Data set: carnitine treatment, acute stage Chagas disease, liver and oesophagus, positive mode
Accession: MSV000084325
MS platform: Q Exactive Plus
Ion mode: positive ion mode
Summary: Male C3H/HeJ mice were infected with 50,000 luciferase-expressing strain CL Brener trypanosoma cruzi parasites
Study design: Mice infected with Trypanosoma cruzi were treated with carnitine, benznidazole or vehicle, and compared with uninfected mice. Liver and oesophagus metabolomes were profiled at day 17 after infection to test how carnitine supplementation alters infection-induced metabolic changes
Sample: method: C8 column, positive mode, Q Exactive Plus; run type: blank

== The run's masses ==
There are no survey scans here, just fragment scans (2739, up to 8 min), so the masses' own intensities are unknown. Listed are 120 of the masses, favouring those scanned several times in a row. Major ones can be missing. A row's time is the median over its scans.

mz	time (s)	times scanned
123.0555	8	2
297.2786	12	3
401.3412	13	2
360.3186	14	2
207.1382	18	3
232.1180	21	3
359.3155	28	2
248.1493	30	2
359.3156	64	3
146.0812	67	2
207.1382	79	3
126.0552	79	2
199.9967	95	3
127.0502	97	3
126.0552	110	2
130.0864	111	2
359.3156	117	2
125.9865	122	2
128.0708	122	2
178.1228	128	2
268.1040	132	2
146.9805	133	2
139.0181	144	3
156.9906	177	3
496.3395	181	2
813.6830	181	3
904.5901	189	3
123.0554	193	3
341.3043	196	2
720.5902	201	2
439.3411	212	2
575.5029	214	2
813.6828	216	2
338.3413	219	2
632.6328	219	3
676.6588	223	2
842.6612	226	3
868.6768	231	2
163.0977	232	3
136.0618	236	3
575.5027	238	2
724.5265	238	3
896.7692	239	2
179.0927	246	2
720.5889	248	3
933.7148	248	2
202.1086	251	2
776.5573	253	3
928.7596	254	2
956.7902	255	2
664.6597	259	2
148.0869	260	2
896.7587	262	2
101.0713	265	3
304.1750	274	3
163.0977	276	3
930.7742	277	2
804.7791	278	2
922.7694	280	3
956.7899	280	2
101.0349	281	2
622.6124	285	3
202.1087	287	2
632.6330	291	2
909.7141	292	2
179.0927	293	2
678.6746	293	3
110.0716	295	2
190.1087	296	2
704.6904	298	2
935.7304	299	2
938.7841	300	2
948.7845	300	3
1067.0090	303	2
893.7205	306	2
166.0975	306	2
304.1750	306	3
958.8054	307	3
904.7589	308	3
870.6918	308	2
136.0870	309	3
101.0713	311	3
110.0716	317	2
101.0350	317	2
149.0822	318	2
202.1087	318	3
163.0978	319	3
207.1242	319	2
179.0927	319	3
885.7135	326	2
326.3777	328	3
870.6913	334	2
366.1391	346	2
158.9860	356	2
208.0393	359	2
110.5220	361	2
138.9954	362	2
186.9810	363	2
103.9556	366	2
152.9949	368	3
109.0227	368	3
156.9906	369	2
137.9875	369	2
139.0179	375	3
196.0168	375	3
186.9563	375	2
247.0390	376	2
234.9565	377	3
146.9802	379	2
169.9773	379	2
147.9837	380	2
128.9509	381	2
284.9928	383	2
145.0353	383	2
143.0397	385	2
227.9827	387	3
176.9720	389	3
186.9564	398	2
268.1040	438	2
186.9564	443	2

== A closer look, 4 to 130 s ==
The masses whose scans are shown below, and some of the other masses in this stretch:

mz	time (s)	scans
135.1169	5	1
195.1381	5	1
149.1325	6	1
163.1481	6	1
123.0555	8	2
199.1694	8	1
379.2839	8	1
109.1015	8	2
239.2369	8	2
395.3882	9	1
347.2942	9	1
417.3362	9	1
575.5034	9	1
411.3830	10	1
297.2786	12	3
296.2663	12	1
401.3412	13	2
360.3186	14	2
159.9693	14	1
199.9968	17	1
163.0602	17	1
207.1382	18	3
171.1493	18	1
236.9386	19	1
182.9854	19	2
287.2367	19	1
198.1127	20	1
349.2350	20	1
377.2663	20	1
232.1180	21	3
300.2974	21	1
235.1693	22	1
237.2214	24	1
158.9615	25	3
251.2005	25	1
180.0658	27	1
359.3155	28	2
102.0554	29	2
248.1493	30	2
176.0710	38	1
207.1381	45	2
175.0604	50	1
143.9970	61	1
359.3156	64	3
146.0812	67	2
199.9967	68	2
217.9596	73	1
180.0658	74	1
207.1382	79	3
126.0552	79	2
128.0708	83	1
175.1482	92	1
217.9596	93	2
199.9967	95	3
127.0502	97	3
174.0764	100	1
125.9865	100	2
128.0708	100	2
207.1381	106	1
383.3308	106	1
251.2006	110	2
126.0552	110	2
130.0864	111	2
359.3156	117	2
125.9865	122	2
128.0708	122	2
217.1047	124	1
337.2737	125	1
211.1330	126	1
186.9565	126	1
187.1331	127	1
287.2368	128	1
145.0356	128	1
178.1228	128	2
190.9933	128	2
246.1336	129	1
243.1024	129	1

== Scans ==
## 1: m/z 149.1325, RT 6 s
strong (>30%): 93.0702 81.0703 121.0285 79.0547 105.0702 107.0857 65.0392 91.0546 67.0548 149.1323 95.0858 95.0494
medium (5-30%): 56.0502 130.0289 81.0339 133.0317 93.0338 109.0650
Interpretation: Neutral losses: C3H6 to 107.0857, C4H8 to 93.0702, C5H8 to 81.0703. By mass alone: 107.0857 C8H11+, 105.0702 C8H9+, 95.0858 C7H11+, 93.0702 C7H9+, 91.0546 C7H7+, 81.0703 C6H9+, 79.0547 C6H7+, 67.0548 C5H7+, 65.0392 C5H5+. Commonly read as 91.0546 (benzyl or tropylium), though other structures fit.

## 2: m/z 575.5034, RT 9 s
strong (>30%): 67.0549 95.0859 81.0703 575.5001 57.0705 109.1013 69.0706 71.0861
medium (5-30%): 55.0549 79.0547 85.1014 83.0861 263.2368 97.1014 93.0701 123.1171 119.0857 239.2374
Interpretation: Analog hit: DG 34:1 | [M+H-H2O]+ | delta -2.0157 | -H2. Ion formula C37H67O4+. Treat the relationship as a lead only.
Peak assignments:
- m/z 55.0549 C4H7+
- m/z 57.0705 C4H9+
- m/z 67.0549 C5H7+
- m/z 69.0706 C5H9+
- m/z 71.0861 C5H11+
- m/z 79.0547 C6H7+
- m/z 81.0703 C6H9+
- m/z 83.0861 C6H11+
- m/z 85.1014 C6H13+
- m/z 93.0701 C7H9+
- m/z 95.0859 C7H11+
- m/z 97.1014 C7H13+
- m/z 109.1013 C8H13+
- m/z 119.0857 C9H11+
- m/z 123.1171 C9H15+
- m/z 239.2374 C16H31O+
- m/z 263.2368 C18H31O+
- m/z 575.5001 C37H67O4+ (precursor)

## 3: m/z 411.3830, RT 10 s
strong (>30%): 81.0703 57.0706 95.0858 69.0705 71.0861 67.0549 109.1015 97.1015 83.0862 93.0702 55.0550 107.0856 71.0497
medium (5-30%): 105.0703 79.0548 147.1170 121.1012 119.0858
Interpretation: The ion is C26H51O3+.
Peak assignments:
- m/z 55.0550 C4H7+
- m/z 57.0706 C4H9+
- m/z 67.0549 C5H7+
- m/z 69.0705 C5H9+
- m/z 71.0497 C4H7O+
- m/z 71.0861 C5H11+
- m/z 79.0548 C6H7+
- m/z 81.0703 C6H9+
- m/z 83.0862 C6H11+
- m/z 93.0702 C7H9+
- m/z 95.0858 C7H11+
- m/z 97.1015 C7H13+
- m/z 105.0703 C8H9+
- m/z 107.0856 C8H11+
- m/z 109.1015 C8H13+
- m/z 119.0858 C9H11+
- m/z 147.1170 C11H15+

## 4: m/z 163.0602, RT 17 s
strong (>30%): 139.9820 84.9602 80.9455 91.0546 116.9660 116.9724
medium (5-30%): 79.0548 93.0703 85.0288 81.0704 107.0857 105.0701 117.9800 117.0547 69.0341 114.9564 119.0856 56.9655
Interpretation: Neutral losses: CH2O2 to 117.0547. By mass alone: 117.0547 C5H9O3+, 93.0703 C7H9+, 85.0288 C4H5O2+, 69.0341 C4H5O+.

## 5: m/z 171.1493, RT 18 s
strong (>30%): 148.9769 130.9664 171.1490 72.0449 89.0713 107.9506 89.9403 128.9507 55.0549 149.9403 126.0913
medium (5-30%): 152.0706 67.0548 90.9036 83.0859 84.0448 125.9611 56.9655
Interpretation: Tentative composition C9H19N2O+. This scan alone may not settle the call. Some main peaks are unassigned, so the spectrum may be mixed.

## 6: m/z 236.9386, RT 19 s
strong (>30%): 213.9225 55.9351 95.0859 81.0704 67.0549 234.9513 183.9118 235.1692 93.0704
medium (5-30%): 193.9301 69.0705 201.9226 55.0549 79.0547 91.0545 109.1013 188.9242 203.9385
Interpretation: Likely inorganic or metal-containing ion. This scan alone may not settle the call.

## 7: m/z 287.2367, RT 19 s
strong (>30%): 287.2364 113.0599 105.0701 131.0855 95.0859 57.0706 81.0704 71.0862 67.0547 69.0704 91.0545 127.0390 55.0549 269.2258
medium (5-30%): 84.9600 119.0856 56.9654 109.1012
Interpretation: Neutral losses: H2O to 269.2258. By mass alone: 131.0855 C10H11+, 119.0856 C9H11+, 109.1012 C8H13+, 105.0701 C8H9+, 95.0859 C7H11+, 91.0545 C7H7+, 81.0704 C6H9+, 71.0862 C5H11+, 69.0704 C5H9+, 67.0547 C5H7+, 57.0706 C4H9+, 55.0549 C4H7+. Commonly read as 91.0545 (benzyl or tropylium), though other structures fit.

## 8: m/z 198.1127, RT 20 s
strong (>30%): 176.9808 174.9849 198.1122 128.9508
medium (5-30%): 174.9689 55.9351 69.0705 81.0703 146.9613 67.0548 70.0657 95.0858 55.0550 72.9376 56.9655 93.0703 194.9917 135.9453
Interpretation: The ion is C10H16NO3+. Some main peaks are unassigned, so the spectrum may be mixed.

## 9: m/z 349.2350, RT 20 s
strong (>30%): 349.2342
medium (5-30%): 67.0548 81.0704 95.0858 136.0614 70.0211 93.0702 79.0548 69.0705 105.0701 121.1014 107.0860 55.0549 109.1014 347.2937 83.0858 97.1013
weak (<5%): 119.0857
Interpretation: C19H34NaO4+; most likely C19H34O4 as [M+Na]+. No structure assigned.
Peak assignments:
- m/z 55.0549 C4H7+
- m/z 67.0548 C5H7+
- m/z 69.0705 C5H9+
- m/z 79.0548 C6H7+
- m/z 81.0704 C6H9+
- m/z 83.0858 C6H11+
- m/z 93.0702 C7H9+
- m/z 95.0858 C7H11+
- m/z 97.1013 C7H13+
- m/z 105.0701 C8H9+
- m/z 107.0860 C8H11+
- m/z 109.1014 C8H13+
- m/z 119.0857 C9H11+
- m/z 349.2342 C19H34NaO4+ (precursor)

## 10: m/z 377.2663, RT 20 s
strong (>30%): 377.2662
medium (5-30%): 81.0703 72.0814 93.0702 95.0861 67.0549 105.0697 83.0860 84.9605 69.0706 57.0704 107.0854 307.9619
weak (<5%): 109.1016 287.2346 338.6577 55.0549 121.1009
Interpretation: Tentative composition C21H38NaO4+.
Peak assignments:
- m/z 55.0549 C4H7+
- m/z 57.0704 C4H9+
- m/z 67.0549 C5H7+
- m/z 69.0706 C5H9+
- m/z 81.0703 C6H9+
- m/z 83.0860 C6H11+
- m/z 93.0702 C7H9+
- m/z 95.0861 C7H11+
- m/z 105.0697 C8H9+
- m/z 107.0854 C8H11+
- m/z 109.1016 C8H13+
- m/z 287.2346 C18H32NaO+ loss of C3H6O3
- m/z 377.2662 C21H38NaO4+ (precursor)

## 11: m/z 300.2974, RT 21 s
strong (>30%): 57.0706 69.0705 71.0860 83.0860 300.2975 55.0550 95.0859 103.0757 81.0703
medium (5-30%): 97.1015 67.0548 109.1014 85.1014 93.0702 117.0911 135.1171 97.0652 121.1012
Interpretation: C19H39O2+; most likely C19H38O2 as [M+H]+. No structure assigned. The selected precursor is its M+1 isotope peak.

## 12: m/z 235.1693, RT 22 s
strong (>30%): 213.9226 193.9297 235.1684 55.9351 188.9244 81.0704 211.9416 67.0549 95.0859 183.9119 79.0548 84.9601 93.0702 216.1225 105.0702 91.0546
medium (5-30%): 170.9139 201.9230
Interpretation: By mass alone: 105.0702 C8H9+, 95.0859 C7H11+, 93.0702 C7H9+, 91.0546 C7H7+, 81.0704 C6H9+, 79.0548 C6H7+, 67.0549 C5H7+. Commonly read as 91.0546 (benzyl or tropylium), though other structures fit.

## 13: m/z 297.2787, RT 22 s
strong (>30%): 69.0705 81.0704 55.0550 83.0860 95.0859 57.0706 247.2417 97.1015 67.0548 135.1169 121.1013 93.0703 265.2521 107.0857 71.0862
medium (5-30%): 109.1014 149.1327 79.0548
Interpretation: Tentatively the lipid FA 18:1 methyl ester (C19H36O2, [M+H]+).
Peak assignments:
- m/z 55.0550 C4H7+
- m/z 57.0706 C4H9+
- m/z 67.0548 C5H7+
- m/z 69.0705 C5H9+
- m/z 71.0862 C5H11+
- m/z 79.0548 C6H7+
- m/z 81.0704 C6H9+
- m/z 83.0860 C6H11+
- m/z 93.0703 C7H9+
- m/z 95.0859 C7H11+
- m/z 97.1015 C7H13+
- m/z 107.0857 C8H11+
- m/z 109.1014 C8H13+ loss of C11H24O2
- m/z 135.1169 C10H15+
- m/z 149.1327 C11H17+
- m/z 247.2417 C18H31+

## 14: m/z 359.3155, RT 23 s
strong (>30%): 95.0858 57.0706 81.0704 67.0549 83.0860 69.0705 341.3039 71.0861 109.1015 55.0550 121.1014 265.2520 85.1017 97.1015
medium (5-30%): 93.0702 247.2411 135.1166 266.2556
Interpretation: Tentatively the lipid MG 18:0 (C21H42O4, [M+H]+).
Peak assignments:
- m/z 55.0550 C4H7+
- m/z 57.0706 C4H9+
- m/z 67.0549 C5H7+
- m/z 69.0705 C5H9+
- m/z 71.0861 C5H11+
- m/z 81.0704 C6H9+
- m/z 83.0860 C6H11+
- m/z 85.1017 C6H13+
- m/z 93.0702 C7H9+
- m/z 95.0858 C7H11+
- m/z 97.1015 C7H13+
- m/z 109.1015 C8H13+
- m/z 135.1166 C10H15+

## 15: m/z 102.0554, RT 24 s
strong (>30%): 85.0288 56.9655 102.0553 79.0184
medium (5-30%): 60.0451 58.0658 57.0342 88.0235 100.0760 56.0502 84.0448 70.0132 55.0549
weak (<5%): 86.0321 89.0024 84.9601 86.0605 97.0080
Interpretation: C4H8NO2+; most likely C4H7NO2 as [M+H]+. No structure assigned.
Ranked candidates for C4H7NO2 [M+H]+:
- Acetoacetamide, CC(=O)CC(N)=O: 0.21
- 4-aminooxolan-2-one, NC1COC(=O)C1: 0.11
- Diacetamide, CC(=O)NC(C)=O: 0.06
- 5-aminooxolan-2-one, NC1CCC(=O)O1: 0.04
- other: 0.58
Peak assignments:
- m/z 56.0502 C3H6N+ loss of CH2O2
- m/z 57.0342 C3H5O+ loss of CH3NO
- m/z 58.0658 C3H8N+ loss of CO2
- m/z 60.0451 C2H6NO+ loss of C2H2O
- m/z 84.0448 C4H6NO+ loss of H2O
- m/z 85.0288 C4H5O2+ loss of NH3
- m/z 102.0553 C4H8NO2+ (precursor)

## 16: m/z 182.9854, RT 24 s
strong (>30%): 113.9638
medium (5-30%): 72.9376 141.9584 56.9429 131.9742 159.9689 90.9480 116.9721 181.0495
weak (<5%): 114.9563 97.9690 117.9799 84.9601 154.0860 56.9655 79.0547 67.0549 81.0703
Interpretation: Probably not a sample metabolite as such: iron adduct ion, FeC5H7N2O2+.

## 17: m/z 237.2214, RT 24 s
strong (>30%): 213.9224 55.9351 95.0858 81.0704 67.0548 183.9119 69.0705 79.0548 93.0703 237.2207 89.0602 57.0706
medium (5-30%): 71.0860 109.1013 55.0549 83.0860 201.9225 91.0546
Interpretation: By mass alone: 109.1013 C8H13+, 95.0858 C7H11+, 93.0703 C7H9+, 83.0860 C6H11+, 81.0704 C6H9+, 79.0548 C6H7+, 71.0860 C5H11+, 69.0705 C5H9+, 67.0548 C5H7+, 57.0706 C4H9+, 55.0549 C4H7+.

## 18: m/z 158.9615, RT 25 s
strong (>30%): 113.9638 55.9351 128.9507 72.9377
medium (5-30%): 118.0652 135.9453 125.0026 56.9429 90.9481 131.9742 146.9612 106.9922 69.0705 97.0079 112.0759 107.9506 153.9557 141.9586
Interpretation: Likely salt cluster ion.

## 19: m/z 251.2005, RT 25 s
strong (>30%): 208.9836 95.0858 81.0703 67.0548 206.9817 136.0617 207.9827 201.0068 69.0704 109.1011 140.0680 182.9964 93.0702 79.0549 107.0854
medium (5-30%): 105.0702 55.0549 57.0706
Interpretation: The ion is C16H27O2+.
Ranked candidates for C16H26O2 [M+H]+:
- Sclareolide, CC1(C)CCCC2(C)C1CCC1(C)OC(=O)CC12: 0.26
- CC1(C=O)CCCC2(C)C1CCC1(C)OCCC12: 0.03
- other: 0.71
Peak assignments:
- m/z 55.0549 C4H7+ loss of C12H20O2
- m/z 57.0706 C4H9+ loss of C12H18O2
- m/z 67.0548 C5H7+ loss of C11H20O2
- m/z 69.0704 C5H9+ loss of C11H18O2
- m/z 79.0549 C6H7+ loss of C10H20O2
- m/z 81.0703 C6H9+ loss of C10H18O2
- m/z 93.0702 C7H9+ loss of C9H18O2
- m/z 95.0858 C7H11+ loss of C9H16O2
- m/z 105.0702 C8H9+ loss of C8H18O2
- m/z 107.0854 C8H11+ loss of C8H16O2
- m/z 109.1011 C8H13+ loss of C8H14O2

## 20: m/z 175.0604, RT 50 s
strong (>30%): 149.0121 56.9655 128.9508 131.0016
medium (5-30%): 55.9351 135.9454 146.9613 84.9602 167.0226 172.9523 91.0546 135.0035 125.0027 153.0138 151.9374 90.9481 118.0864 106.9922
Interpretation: Unassigned.

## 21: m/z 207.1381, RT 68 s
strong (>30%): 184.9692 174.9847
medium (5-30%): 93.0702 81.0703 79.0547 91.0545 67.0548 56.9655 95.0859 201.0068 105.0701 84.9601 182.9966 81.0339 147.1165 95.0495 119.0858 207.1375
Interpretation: Tentative composition C13H19O2+. The call may need more than this one scan. Some main peaks are unassigned, so the spectrum may be mixed.

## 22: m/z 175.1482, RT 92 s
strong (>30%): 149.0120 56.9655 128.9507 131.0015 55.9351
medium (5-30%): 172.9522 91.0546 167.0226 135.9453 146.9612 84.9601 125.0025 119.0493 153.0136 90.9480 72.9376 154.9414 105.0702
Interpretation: Tentative composition C13H19+. The call may need more than this one scan. Some main peaks are unassigned, so the spectrum may be mixed.

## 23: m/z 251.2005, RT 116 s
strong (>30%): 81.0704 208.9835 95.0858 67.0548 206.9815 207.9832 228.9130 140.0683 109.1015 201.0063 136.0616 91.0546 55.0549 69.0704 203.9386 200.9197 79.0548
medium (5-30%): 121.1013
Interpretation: The ion is C16H27O2+.
Ranked candidates for C16H26O2 [M+H]+:
- Sclareolide, CC1(C)CCCC2(C)C1CCC1(C)OC(=O)CC12: 0.10
- other: 0.90
Peak assignments:
- m/z 55.0549 C4H7+ loss of C12H20O2
- m/z 67.0548 C5H7+ loss of C11H20O2
- m/z 69.0704 C5H9+ loss of C11H18O2
- m/z 79.0548 C6H7+ loss of C10H20O2
- m/z 81.0704 C6H9+ loss of C10H18O2
- m/z 91.0546 C7H7+ loss of C9H20O2
- m/z 95.0858 C7H11+ loss of C9H16O2
- m/z 109.1015 C8H13+ loss of C8H14O2

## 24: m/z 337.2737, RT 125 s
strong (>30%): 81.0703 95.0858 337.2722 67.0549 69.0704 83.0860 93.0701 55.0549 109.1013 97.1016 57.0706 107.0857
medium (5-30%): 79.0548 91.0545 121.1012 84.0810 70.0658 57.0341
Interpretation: By mass alone: 109.1013 C8H13+, 107.0857 C8H11+, 97.1016 C7H13+, 95.0858 C7H11+, 93.0701 C7H9+, 91.0545 C7H7+, 84.0810 C5H10N+, 83.0860 C6H11+, 81.0703 C6H9+, 79.0548 C6H7+, 70.0658 C4H8N+, 69.0704 C5H9+, 67.0549 C5H7+, 57.0706 C4H9+, 57.0341 C3H5O+, 55.0549 C4H7+. Commonly read as 91.0545 (benzyl or tropylium), 84.0810 (lysine or pipecolate immonium), though other structures fit.

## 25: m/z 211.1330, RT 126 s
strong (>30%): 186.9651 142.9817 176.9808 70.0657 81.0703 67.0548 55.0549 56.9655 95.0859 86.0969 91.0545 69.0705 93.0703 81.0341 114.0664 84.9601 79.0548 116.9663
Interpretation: By mass alone: 95.0859 C7H11+, 93.0703 C7H9+, 91.0545 C7H7+, 86.0969 C5H12N+, 81.0703 C6H9+, 81.0341 C5H5O+, 79.0548 C6H7+, 69.0705 C5H9+, 67.0548 C5H7+, 55.0549 C4H7+. Commonly read as 91.0545 (benzyl or tropylium), 86.0969 (leucine or isoleucine immonium), though other structures fit.

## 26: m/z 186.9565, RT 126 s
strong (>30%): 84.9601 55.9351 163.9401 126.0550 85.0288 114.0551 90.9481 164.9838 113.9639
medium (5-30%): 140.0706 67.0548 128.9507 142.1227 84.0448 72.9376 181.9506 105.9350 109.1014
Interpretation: Likely inorganic or metal-containing ion. This scan alone may not settle the call.

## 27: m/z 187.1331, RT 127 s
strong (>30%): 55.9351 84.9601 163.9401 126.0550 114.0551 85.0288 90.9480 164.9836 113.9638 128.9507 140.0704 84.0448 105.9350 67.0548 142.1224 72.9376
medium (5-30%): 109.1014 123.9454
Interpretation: By mass alone: 114.0551 C5H8NO2+, 109.1014 C8H13+, 85.0288 C4H5O2+, 67.0548 C5H7+.

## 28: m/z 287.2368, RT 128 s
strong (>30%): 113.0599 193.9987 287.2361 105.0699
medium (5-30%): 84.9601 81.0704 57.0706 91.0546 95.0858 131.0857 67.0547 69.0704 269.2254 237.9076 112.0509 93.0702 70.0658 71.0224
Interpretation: By mass alone: 131.0857 C10H11+, 105.0699 C8H9+, 95.0858 C7H11+, 93.0702 C7H9+, 91.0546 C7H7+, 81.0704 C6H9+, 70.0658 C4H8N+, 69.0704 C5H9+, 67.0547 C5H7+, 57.0706 C4H9+. Commonly read as 91.0546 (benzyl or tropylium), though other structures fit.

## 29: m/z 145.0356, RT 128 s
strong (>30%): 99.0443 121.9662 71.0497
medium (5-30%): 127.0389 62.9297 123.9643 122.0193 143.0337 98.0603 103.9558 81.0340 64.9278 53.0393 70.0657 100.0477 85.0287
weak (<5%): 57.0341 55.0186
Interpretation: Likely inorganic or metal-containing ion. This scan alone may not settle the call.

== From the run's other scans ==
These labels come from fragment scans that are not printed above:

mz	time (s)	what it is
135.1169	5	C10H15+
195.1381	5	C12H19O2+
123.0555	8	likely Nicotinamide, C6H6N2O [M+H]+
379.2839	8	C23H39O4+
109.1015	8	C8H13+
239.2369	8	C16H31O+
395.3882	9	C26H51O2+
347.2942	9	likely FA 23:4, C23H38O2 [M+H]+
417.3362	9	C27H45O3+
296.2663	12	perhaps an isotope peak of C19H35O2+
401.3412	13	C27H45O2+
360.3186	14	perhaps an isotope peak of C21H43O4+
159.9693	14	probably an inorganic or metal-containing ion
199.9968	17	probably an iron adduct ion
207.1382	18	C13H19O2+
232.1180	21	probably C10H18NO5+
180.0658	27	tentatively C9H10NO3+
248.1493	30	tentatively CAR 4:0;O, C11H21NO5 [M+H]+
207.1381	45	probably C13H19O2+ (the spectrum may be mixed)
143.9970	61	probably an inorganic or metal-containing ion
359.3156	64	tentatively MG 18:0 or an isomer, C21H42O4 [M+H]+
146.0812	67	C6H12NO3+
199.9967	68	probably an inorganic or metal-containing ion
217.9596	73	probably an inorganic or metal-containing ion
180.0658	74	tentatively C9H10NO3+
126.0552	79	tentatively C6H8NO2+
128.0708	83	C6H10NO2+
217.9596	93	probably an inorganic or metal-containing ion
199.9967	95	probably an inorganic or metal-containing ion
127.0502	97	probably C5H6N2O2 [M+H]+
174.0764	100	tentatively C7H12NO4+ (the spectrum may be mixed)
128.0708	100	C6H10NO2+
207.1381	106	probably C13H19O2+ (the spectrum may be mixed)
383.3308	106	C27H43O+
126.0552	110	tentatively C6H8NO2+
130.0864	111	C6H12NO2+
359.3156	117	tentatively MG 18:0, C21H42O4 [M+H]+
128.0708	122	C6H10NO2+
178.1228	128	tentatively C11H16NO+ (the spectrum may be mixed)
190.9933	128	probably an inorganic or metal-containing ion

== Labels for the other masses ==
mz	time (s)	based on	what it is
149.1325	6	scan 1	unknown
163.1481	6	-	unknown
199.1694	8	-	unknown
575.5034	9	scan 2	C37H67O4+
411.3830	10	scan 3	C26H51O3+
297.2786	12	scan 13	tentatively FA 18:1 methyl ester, C19H36O2 [M+H]+
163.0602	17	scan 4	unknown
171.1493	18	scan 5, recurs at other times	tentatively C9H19N2O+ (the spectrum may be mixed) (perhaps background, or a peak's tail)
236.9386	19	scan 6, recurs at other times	probably an inorganic or metal-containing ion (perhaps background, or a peak's tail)
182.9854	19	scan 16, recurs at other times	probably an iron adduct ion (perhaps background, or a peak's tail)
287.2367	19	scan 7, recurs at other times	unknown (perhaps background, or a peak's tail)
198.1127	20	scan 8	probably C10H16NO3+ (the spectrum may be mixed)
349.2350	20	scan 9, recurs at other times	probably C19H34O4 [M+Na]+ (perhaps background, or a peak's tail)
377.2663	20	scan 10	tentatively C21H38NaO4+
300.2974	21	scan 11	perhaps an isotope peak of C19H39O2+
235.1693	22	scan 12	unknown
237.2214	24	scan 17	unknown
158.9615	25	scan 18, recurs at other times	probably a salt cluster ion (perhaps background, or a peak's tail)
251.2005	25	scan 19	C16H27O2+
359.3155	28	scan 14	tentatively MG 18:0, C21H42O4 [M+H]+
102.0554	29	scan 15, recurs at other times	probably C4H7NO2 [M+H]+ (perhaps background, or a peak's tail)
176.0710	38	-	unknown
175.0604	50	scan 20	unknown
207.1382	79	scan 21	tentatively C13H19O2+ (the spectrum may be mixed)
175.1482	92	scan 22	tentatively C13H19+ (the spectrum may be mixed)
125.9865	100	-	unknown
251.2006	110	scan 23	C16H27O2+
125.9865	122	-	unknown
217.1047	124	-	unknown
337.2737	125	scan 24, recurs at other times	unknown (perhaps background, or a peak's tail)
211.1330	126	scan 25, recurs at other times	unknown (perhaps background, or a peak's tail)
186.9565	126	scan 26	probably an inorganic or metal-containing ion
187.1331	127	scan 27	unknown
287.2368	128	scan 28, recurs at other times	unknown (perhaps background, or a peak's tail)
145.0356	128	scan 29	probably an inorganic or metal-containing ion
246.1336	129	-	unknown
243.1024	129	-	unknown